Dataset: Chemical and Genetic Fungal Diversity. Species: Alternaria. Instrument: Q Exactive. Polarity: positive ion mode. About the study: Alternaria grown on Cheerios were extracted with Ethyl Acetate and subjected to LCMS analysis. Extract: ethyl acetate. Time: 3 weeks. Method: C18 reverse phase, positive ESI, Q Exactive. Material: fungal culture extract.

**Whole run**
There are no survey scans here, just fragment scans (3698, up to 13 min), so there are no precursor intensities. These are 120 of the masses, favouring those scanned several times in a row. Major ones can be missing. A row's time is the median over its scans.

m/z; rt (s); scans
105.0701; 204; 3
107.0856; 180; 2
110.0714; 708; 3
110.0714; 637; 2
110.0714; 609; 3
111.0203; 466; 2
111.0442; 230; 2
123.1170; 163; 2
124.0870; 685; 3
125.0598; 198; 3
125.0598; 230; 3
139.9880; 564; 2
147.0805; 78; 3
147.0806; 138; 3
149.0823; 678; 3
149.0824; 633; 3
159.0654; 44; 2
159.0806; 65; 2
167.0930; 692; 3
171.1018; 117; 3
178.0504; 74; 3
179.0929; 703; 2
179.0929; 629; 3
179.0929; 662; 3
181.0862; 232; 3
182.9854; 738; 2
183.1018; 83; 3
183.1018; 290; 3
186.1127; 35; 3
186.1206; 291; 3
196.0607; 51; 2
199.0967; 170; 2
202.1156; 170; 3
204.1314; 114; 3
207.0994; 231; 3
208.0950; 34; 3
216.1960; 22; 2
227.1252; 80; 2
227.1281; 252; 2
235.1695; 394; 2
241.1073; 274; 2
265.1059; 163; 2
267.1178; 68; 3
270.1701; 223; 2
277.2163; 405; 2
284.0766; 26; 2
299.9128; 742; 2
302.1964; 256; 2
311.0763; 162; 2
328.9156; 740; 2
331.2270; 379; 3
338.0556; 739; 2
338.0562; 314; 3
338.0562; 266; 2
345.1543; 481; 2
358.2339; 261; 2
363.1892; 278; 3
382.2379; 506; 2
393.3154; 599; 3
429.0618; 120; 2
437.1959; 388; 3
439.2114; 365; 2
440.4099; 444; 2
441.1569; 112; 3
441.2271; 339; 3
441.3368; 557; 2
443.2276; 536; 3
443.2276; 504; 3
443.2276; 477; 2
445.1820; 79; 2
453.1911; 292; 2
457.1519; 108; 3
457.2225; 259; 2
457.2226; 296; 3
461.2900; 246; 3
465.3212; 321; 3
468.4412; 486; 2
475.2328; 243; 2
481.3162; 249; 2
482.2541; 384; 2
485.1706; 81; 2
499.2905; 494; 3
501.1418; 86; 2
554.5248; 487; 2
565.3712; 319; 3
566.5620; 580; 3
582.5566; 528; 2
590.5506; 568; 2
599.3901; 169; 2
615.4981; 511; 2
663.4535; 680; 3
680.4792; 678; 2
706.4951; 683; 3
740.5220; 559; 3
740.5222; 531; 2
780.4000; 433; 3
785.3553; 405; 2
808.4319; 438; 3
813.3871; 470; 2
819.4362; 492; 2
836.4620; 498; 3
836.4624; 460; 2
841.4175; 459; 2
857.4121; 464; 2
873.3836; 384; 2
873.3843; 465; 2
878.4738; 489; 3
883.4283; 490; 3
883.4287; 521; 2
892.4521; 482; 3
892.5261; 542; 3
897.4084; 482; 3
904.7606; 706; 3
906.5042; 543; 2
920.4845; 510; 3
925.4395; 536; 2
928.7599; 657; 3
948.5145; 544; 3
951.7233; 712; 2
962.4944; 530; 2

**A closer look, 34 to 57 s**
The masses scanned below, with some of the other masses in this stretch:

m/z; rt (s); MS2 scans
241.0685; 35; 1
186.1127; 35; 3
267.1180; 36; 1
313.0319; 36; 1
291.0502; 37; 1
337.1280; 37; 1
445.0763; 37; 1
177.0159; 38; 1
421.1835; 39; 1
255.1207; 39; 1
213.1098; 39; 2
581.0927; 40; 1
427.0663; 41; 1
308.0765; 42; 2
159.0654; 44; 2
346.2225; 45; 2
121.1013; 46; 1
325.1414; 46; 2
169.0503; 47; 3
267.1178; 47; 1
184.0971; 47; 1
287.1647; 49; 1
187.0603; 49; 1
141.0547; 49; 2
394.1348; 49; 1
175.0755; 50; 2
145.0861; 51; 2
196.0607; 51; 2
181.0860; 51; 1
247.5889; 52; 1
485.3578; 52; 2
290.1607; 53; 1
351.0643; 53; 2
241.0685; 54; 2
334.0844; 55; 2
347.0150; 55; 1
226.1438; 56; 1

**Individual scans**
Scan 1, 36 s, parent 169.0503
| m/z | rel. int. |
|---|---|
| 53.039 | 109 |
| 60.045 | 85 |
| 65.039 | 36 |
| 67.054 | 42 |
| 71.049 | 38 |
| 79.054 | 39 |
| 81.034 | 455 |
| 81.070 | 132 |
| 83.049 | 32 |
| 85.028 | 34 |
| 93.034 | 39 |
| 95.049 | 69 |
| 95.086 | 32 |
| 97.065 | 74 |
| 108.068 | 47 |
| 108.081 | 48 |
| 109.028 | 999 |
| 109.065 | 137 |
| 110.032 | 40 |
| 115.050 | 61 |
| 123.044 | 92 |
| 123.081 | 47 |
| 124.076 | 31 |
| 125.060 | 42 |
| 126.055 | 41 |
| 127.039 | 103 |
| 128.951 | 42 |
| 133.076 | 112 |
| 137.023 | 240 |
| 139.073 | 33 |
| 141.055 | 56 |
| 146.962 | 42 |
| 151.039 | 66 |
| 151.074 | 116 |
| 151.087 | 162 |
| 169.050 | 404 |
Ion formula C8H9O4+; adduct and structure open.
Assigned peaks:
169.050 = precursor
151.039 = C8H7O3+ loss of H2O
141.055 = C7H9O3+ loss of CO
137.023 = C7H5O3+ loss of CH4O
127.039 = C6H7O3+ loss of C2H2O
125.060 = C7H9O2+ loss of CO2
123.044 = C7H7O2+ loss of CH2O2
109.028 = C6H5O2+ loss of C2H4O2
97.065 = C6H9O+ loss of C2O3
95.049 = C6H7O+ loss of C2H2O3
81.070 = C6H9+ loss of C2O4
81.034 = C5H5O+ loss of C3H4O3
67.054 = C5H7+
53.039 = C4H5+

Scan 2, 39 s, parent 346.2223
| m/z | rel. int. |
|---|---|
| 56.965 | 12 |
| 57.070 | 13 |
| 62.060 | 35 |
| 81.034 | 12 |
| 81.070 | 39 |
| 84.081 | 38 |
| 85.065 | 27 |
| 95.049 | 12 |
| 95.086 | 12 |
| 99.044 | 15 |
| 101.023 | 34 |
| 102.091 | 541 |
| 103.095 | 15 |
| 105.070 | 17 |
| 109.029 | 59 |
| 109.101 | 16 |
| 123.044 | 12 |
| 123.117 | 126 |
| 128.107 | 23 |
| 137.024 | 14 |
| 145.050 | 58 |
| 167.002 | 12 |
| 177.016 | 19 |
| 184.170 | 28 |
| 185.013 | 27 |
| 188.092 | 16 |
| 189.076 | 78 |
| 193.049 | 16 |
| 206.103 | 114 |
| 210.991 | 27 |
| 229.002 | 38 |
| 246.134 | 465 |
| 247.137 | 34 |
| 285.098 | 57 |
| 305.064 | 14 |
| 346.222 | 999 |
Likely formula C17H31NO6 ([M+H]+, ion C17H32NO6+).
Assigned peaks:
346.222 = precursor
246.134 = C11H20NO5+
206.103 = C8H16NO5+
189.076 = C8H13O5+
184.170 = C11H22NO+
145.050 = C6H9O4+
128.107 = C7H14NO+
123.117 = C9H15+
109.029 = C6H5O2+
102.091 = C5H12NO+
101.023 = C4H5O3+
85.065 = C5H9O+
84.081 = C5H10N+
81.070 = C6H9+
62.060 = C2H8NO+
Candidates for C17H31NO6 [M+H]+, with the chance of each:
CC1(C)CC(O)CC(C)(C)N1CCOC(=O)CCC(=O)OCCO (in silico) 0.16
COC(=O)CC(OCCN1C(C)(C)CC(O)CC1(C)C)C(=O)OC 0.03
other 0.81

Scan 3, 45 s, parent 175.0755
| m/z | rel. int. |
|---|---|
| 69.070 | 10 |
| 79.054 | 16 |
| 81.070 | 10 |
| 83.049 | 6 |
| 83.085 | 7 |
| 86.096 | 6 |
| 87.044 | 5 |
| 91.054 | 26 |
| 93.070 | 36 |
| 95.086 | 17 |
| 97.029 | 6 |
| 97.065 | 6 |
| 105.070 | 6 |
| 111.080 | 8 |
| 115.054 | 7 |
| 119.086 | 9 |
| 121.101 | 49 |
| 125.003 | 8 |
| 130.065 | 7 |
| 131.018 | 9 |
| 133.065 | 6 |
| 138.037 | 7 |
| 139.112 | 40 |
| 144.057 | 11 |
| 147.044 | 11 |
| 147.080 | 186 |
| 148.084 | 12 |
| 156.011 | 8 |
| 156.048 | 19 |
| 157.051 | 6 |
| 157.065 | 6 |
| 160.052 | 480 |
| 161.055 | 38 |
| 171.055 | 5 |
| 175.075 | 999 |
Ion formula C11H11O2+; adduct and structure open.
Assigned peaks:
175.075 = precursor
160.052 = C10H8O2+•
147.080 = C10H11O+ loss of CO
93.070 = C7H9+ loss of C4H2O2
91.054 = C7H7+ loss of C4H4O2

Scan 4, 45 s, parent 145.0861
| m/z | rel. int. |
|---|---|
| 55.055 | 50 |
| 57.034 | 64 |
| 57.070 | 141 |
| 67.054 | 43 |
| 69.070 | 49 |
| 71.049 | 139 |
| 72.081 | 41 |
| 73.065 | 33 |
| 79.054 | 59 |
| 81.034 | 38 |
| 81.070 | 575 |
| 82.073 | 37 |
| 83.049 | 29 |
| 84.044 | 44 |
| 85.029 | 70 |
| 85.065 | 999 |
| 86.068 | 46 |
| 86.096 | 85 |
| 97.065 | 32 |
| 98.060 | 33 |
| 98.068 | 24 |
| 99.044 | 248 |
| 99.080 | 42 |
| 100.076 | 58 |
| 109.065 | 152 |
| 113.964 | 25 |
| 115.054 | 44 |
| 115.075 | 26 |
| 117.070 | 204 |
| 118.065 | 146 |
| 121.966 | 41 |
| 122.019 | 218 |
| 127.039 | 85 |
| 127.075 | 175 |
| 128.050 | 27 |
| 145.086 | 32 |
Likely formula C7H12O3 ([M+H]+, ion C7H13O3+).
Assigned peaks:
145.086 = precursor
127.075 = C7H11O2+ loss of H2O
109.065 = C7H9O+ loss of 2 H2O
99.080 = C6H11O+ loss of CH2O2
99.044 = C5H7O2+ loss of C2H6O
85.065 = C5H9O+ loss of C2H4O2
85.029 = C4H5O2+ loss of C3H8O
81.070 = C6H9+ loss of CH2O2 + H2O
79.054 = C6H7+
71.049 = C4H7O+ loss of C3H6O2
69.070 = C5H9+ loss of C2H4O3
67.054 = C5H7+ loss of C2H6O3
57.070 = C4H9+ loss of C3H4O3
57.034 = C3H5O+ loss of C4H8O2
55.055 = C4H7+ loss of C3H6O3

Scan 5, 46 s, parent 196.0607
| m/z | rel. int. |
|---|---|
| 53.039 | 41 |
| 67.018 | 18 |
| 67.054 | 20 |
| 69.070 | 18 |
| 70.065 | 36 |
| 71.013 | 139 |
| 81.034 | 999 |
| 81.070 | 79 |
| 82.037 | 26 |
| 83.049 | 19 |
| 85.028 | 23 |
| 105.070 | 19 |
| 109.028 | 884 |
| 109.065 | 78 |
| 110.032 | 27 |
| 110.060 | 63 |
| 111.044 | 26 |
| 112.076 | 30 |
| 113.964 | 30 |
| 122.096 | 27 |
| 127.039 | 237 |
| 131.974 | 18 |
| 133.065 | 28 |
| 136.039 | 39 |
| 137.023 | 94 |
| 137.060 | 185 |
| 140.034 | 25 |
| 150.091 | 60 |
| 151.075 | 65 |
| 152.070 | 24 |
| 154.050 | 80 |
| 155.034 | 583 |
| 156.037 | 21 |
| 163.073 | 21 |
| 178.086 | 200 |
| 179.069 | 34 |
Ion formula C9H10NO4+; adduct and structure open.
Assigned peaks:
155.034 = C7H7O4+ loss of C2H3N
154.050 = C7H8NO3+ loss of C2H2O
137.060 = C8H9O2+ loss of CHNO2
137.023 = C7H5O3+ loss of C2H5NO
127.039 = C6H7O3+ loss of C3H3NO
110.060 = C6H8NO+ loss of C3H2O3
109.065 = C7H9O+ loss of C2HNO3
109.028 = C6H5O2+ loss of C3H5NO2
81.070 = C6H9+
81.034 = C5H5O+
71.013 = C3H3O2+
53.039 = C4H5+

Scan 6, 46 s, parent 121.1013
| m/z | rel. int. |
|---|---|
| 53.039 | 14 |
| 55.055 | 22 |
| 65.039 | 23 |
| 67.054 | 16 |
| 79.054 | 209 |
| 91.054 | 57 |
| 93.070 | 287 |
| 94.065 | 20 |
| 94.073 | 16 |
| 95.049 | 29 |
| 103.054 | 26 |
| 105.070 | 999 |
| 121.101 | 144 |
Ion formula C9H13+; adduct and structure open. Likely class: Benzene and substituted derivatives.
Assigned peaks:
105.070 = C8H9+ loss of CH4
93.070 = C7H9+ loss of C2H4
91.054 = C7H7+ loss of C2H6
79.054 = C6H7+ loss of C3H6

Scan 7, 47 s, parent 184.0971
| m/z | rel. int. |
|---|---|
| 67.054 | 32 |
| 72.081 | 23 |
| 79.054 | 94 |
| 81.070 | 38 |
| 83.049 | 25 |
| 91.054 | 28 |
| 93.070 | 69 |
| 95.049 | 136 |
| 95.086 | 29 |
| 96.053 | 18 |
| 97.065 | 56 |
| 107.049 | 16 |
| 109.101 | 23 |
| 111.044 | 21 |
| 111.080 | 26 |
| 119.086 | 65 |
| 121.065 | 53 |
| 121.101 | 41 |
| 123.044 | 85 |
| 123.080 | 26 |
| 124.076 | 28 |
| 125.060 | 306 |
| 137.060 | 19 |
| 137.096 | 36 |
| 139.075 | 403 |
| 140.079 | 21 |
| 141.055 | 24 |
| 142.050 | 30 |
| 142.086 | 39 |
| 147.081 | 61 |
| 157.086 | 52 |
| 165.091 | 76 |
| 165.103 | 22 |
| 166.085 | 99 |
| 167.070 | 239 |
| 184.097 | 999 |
Likely formula C9H13NO3 ([M+H]+, ion C9H14NO3+).
Assigned peaks:
184.097 = precursor
167.070 = C9H11O3+ loss of NH3
166.085 = C9H12NO2+ loss of H2O
157.086 = C8H13O3+ loss of HCN
142.086 = C7H12NO2+ loss of C2H2O
142.050 = C6H8NO3+ loss of C3H6
141.055 = C7H9O3+ loss of C2H5N
139.075 = C8H11O2+ loss of CH3NO
137.060 = C8H9O2+ loss of CH5NO
125.060 = C7H9O2+ loss of C2H5NO
124.076 = C7H10NO+ loss of C2H4O2
123.080 = C8H11O+ loss of CH3NO2
123.044 = C7H7O2+ loss of C2H7NO
121.065 = C8H9O+ loss of CH5NO2
111.080 = C7H11O+ loss of C2H3NO2
111.044 = C6H7O2+ loss of C3H7NO
109.101 = C8H13+ loss of CHNO3
97.065 = C6H9O+ loss of C3H5NO2
95.086 = C7H11+ loss of C2H3NO3
95.049 = C6H7O+ loss of C3H7NO2
93.070 = C7H9+ loss of C2H5NO3
91.054 = C7H7+ loss of C2H7NO3
83.049 = C5H7O+
81.070 = C6H9+
79.054 = C6H7+
72.081 = C4H10N+
67.054 = C5H7+
Candidates for C9H13NO3 [M+H]+, with the chance of each:
3-Aipta, CC(=O)C1=C(O)C(C(C)C)NC1=O 0.20
other 0.80

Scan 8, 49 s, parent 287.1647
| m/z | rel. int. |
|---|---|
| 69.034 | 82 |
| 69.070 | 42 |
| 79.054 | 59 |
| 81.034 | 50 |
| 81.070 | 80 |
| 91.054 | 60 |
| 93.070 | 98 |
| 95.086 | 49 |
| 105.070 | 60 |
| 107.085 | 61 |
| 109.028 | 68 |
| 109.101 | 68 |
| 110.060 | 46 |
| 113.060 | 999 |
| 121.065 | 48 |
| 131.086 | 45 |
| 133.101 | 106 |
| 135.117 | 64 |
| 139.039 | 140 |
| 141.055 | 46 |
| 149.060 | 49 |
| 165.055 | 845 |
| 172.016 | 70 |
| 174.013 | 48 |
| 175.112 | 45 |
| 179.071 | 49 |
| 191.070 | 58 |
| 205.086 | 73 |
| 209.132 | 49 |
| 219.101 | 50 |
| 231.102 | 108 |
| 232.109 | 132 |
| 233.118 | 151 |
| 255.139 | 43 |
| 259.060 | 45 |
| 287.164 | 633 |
Ion formula C18H23O3+; adduct and structure open.
Assigned peaks:
287.164 = precursor
233.118 = C14H17O3+ loss of C4H6
232.109 = C14H16O3+•
231.102 = C14H15O3+ loss of C4H8
219.101 = C13H15O3+ loss of C5H8
209.132 = C16H17+ loss of C2H6O3
205.086 = C12H13O3+ loss of C6H10
191.070 = C11H11O3+ loss of C7H12
179.071 = C10H11O3+
175.112 = C12H15O+
165.055 = C9H9O3+
149.060 = C9H9O2+
141.055 = C7H9O3+
139.039 = C7H7O3+
135.117 = C10H15+
133.101 = C10H13+
131.086 = C10H11+
121.065 = C8H9O+
113.060 = C6H9O2+
109.101 = C8H13+
109.028 = C6H5O2+
107.085 = C8H11+
105.070 = C8H9+
95.086 = C7H11+
93.070 = C7H9+
91.054 = C7H7+
81.070 = C6H9+
81.034 = C5H5O+
79.054 = C6H7+
69.070 = C5H9+
69.034 = C4H5O+

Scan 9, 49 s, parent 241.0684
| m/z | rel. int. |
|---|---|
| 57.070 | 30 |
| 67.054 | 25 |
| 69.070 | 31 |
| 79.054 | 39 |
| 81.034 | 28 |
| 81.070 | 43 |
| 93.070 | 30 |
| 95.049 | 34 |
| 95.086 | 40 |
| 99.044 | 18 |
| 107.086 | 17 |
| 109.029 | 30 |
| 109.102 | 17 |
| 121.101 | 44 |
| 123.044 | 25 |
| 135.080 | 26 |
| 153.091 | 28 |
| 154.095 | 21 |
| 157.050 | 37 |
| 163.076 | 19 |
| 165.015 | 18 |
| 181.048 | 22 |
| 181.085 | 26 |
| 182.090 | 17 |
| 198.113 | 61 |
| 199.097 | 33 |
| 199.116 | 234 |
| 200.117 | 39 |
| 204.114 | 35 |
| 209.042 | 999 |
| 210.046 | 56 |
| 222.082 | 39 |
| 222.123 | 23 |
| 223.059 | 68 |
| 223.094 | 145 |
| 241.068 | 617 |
Likely formula C9H14O6 ([M+Na]+, ion C9H14NaO6+).
Assigned peaks:
241.068 = precursor
209.042 = C8H10NaO5+ loss of CH4O
81.070 = C6H9+

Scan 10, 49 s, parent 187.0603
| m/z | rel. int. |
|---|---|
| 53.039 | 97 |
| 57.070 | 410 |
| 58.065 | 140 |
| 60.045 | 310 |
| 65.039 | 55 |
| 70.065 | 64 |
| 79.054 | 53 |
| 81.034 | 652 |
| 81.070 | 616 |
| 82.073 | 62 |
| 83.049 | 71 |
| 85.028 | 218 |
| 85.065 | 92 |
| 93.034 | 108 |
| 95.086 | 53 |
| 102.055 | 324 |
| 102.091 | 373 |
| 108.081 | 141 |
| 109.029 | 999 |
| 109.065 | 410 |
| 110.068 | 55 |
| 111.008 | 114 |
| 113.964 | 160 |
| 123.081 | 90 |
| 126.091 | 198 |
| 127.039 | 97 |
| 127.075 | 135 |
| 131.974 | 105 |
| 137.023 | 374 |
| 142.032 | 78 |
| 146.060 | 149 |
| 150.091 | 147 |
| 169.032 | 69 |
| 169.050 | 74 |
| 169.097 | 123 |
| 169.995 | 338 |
Likely formula C8H10O5 ([M+H]+, ion C8H11O5+).
Assigned peaks:
169.050 = C8H9O4+ loss of H2O
137.023 = C7H5O3+
127.039 = C6H7O3+ loss of C2H4O2
111.008 = C5H3O3+ loss of C3H8O2
109.065 = C7H9O+ loss of CH2O4
109.029 = C6H5O2+ loss of C2H6O3
93.034 = C6H5O+ loss of C2H6O4
85.065 = C5H9O+
85.028 = C4H5O2+
83.049 = C5H7O+
81.070 = C6H9+
81.034 = C5H5O+
79.054 = C6H7+
65.039 = C5H5+
57.070 = C4H9+
53.039 = C4H5+
Candidates for C8H10O5 [M+H]+, with the chance of each:
COC(=O)C1=CC(O)C(O)C2OC12 0.21
other 0.79

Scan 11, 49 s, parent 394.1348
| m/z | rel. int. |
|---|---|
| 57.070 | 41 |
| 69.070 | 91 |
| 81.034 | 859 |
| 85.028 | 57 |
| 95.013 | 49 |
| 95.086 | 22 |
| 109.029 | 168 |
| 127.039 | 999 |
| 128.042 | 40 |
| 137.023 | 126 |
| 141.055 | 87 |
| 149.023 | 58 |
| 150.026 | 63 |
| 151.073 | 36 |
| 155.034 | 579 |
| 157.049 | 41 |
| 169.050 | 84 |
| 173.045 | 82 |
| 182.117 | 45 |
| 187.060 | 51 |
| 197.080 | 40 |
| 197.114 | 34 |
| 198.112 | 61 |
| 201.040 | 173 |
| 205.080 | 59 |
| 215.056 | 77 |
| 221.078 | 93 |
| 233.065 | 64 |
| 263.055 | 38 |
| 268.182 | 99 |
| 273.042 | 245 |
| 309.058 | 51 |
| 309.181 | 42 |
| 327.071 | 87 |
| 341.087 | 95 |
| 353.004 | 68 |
Likely formula C15H20O11 ([M+NH4]+, ion C15H24NO11+).
Assigned peaks:
341.087 = C15H17O9+ loss of 2 H2O + NH3
327.071 = C14H15O9+
215.056 = C9H11O6+
201.040 = C8H9O6+
198.112 = C10H16NO3+
197.080 = C10H13O4+
187.060 = C8H11O5+
182.117 = C10H16NO2+
173.045 = C7H9O5+
169.050 = C8H9O4+
157.049 = C7H9O4+
155.034 = C7H7O4+
149.023 = C8H5O3+
141.055 = C7H9O3+
137.023 = C7H5O3+
127.039 = C6H7O3+
109.029 = C6H5O2+
95.013 = C5H3O2+
85.028 = C4H5O2+
81.034 = C5H5O+
69.070 = C5H9+
57.070 = C4H9+

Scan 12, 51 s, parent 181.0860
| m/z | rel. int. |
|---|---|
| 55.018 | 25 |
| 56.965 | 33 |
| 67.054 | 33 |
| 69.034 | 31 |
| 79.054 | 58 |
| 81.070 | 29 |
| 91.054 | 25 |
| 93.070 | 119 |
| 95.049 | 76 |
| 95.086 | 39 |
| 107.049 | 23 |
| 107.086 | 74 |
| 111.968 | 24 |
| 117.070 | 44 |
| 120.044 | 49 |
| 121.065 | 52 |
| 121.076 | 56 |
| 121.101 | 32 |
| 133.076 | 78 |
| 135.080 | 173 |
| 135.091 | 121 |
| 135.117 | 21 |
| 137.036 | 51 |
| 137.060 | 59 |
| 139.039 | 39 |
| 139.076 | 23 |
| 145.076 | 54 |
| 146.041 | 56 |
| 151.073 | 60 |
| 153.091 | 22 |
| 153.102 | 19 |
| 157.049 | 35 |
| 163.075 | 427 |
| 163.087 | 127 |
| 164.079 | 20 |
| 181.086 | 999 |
Ion formula C10H13O3+; adduct and structure open.
Assigned peaks:
181.086 = precursor
163.075 = C10H11O2+ loss of H2O
153.091 = C9H13O2+ loss of CO
139.076 = C8H11O2+ loss of C2H2O
139.039 = C7H7O3+ loss of C3H6
137.060 = C8H9O2+ loss of C2H4O
135.080 = C9H11O+ loss of CH2O2
121.065 = C8H9O+ loss of C2H4O2
117.070 = C9H9+ loss of CH2O2 + H2O
107.086 = C8H11+ loss of C2H2O3
107.049 = C7H7O+ loss of C3H6O2
95.086 = C7H11+ loss of C3H2O3
95.049 = C6H7O+ loss of C4H6O2
93.070 = C7H9+ loss of C3H4O3
91.054 = C7H7+ loss of C3H6O3
81.070 = C6H9+
79.054 = C6H7+
69.034 = C4H5O+
67.054 = C5H7+
55.018 = C3H3O+

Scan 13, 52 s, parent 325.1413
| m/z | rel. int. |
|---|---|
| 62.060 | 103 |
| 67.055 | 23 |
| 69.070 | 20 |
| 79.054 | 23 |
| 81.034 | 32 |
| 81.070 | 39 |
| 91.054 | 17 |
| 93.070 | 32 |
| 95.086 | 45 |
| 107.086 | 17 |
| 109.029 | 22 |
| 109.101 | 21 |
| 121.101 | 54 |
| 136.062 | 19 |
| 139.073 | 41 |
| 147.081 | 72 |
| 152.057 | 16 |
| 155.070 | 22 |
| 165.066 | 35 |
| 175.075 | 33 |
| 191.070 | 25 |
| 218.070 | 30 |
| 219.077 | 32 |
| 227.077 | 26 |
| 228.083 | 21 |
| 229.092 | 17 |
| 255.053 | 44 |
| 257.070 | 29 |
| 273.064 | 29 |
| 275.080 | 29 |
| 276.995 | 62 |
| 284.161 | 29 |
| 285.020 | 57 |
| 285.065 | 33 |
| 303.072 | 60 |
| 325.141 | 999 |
Likely formula C18H22O4 ([M+Na]+, ion C18H22NaO4+). This ion alone may not settle the call.
Assigned peaks:
325.141 = precursor
219.077 = C14H12NaO+
191.070 = C11H11O3+
175.075 = C11H11O2+
155.070 = C8H11O3+
147.081 = C10H11O+
139.073 = C6H12NaO2+
109.101 = C8H13+
109.029 = C6H5O2+
107.086 = C8H11+
95.086 = C7H11+
93.070 = C7H9+
91.054 = C7H7+
81.070 = C6H9+
81.034 = C5H5O+
79.054 = C6H7+
69.070 = C5H9+
67.055 = C5H7+

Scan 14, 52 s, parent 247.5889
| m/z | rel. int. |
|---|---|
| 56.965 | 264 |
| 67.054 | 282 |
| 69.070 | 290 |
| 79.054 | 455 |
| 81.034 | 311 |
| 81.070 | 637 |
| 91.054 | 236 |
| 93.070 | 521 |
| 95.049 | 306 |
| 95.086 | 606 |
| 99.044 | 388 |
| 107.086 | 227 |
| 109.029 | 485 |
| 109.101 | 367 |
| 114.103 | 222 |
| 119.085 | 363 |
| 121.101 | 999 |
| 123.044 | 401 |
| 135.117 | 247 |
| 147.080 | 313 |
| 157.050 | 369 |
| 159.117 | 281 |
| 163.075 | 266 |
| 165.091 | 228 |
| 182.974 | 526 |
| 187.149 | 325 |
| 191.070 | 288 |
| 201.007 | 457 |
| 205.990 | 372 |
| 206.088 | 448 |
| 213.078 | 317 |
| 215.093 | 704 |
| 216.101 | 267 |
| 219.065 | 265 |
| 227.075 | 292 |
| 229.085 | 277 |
No confident match or formula.

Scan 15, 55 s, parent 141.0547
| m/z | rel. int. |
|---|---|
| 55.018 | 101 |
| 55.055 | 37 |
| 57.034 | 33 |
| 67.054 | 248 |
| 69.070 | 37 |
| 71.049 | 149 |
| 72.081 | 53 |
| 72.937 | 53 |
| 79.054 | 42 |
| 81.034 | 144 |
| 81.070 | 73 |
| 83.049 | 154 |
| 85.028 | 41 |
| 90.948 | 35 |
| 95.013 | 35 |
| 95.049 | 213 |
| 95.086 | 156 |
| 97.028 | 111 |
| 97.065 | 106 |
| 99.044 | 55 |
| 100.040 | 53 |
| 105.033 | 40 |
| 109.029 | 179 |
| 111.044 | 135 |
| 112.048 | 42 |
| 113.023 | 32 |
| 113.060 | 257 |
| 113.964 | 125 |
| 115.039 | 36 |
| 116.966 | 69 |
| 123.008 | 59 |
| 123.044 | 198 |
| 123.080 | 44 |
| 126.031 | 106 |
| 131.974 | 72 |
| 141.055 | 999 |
Ion formula C7H9O3+; adduct and structure open.
Assigned peaks:
141.055 = precursor
126.031 = C6H6O3+•
123.044 = C7H7O2+ loss of H2O
115.039 = C5H7O3+ loss of C2H2
113.060 = C6H9O2+ loss of CO
113.023 = C5H5O3+ loss of C2H4
111.044 = C6H7O2+ loss of CH2O
109.029 = C6H5O2+ loss of CH4O
105.033 = C7H5O+ loss of 2 H2O
99.044 = C5H7O2+ loss of C2H2O
97.065 = C6H9O+ loss of CO2
97.028 = C5H5O2+ loss of C2H4O
95.049 = C6H7O+ loss of CH2O2
95.013 = C5H3O2+ loss of C2H6O
85.028 = C4H5O2+ loss of C3H4O
83.049 = C5H7O+ loss of C2H2O2
81.034 = C5H5O+ loss of C2H4O2
79.054 = C6H7+ loss of CH2O3
71.049 = C4H7O+ loss of C3H2O2
69.070 = C5H9+ loss of C2O3
67.054 = C5H7+ loss of C2H2O3
57.034 = C3H5O+ loss of C4H4O2
55.055 = C4H7+ loss of C3H2O3
55.018 = C3H3O+ loss of C4H6O2

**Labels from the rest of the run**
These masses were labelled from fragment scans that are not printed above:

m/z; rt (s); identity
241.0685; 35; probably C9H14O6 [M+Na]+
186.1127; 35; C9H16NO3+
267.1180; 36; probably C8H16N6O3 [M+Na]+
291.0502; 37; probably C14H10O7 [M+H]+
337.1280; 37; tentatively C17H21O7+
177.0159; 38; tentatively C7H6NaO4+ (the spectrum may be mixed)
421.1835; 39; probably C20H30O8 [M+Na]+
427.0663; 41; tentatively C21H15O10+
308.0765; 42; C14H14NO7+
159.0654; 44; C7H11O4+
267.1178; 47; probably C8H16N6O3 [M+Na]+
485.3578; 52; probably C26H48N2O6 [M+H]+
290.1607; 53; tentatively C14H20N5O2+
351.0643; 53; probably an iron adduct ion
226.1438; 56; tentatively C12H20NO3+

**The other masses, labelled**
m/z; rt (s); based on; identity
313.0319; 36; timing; probably [M+Na]+ of the molecule that gives 291.0502 (C14H10O7)
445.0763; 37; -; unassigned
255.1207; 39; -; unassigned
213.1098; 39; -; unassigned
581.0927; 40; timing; probably [2M+H]+ of the molecule that gives 291.0502 (C14H10O7)
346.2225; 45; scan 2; probably C17H31NO6 [M+H]+
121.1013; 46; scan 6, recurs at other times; C9H13+ (perhaps background, or a peak's tail)
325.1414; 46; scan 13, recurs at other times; probably C18H22O4 [M+Na]+ (perhaps background, or a peak's tail)
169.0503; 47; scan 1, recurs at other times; C8H9O4+ (perhaps background, or a peak's tail)
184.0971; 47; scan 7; probably C9H13NO3 [M+H]+
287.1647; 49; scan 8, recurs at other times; C18H23O3+ (perhaps background, or a peak's tail)
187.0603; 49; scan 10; probably C8H10O5 [M+H]+
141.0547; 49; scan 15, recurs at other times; C7H9O3+ (perhaps background, or a peak's tail)
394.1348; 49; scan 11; probably C15H20O11 [M+NH4]+
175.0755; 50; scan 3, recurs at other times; C11H11O2+ (perhaps background, or a peak's tail)
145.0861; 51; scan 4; probably C7H12O3 [M+H]+
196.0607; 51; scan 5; C9H10NO4+
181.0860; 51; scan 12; C10H13O3+
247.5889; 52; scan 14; unassigned
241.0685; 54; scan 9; probably C9H14O6 [M+Na]+
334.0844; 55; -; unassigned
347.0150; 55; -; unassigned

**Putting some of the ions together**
- At 37 s, 3 masses probably come from one molecule, C14H10O7: 291.0502 [M+H]+, 313.0319 [M+Na]+ and 581.0927 [2M+H]+.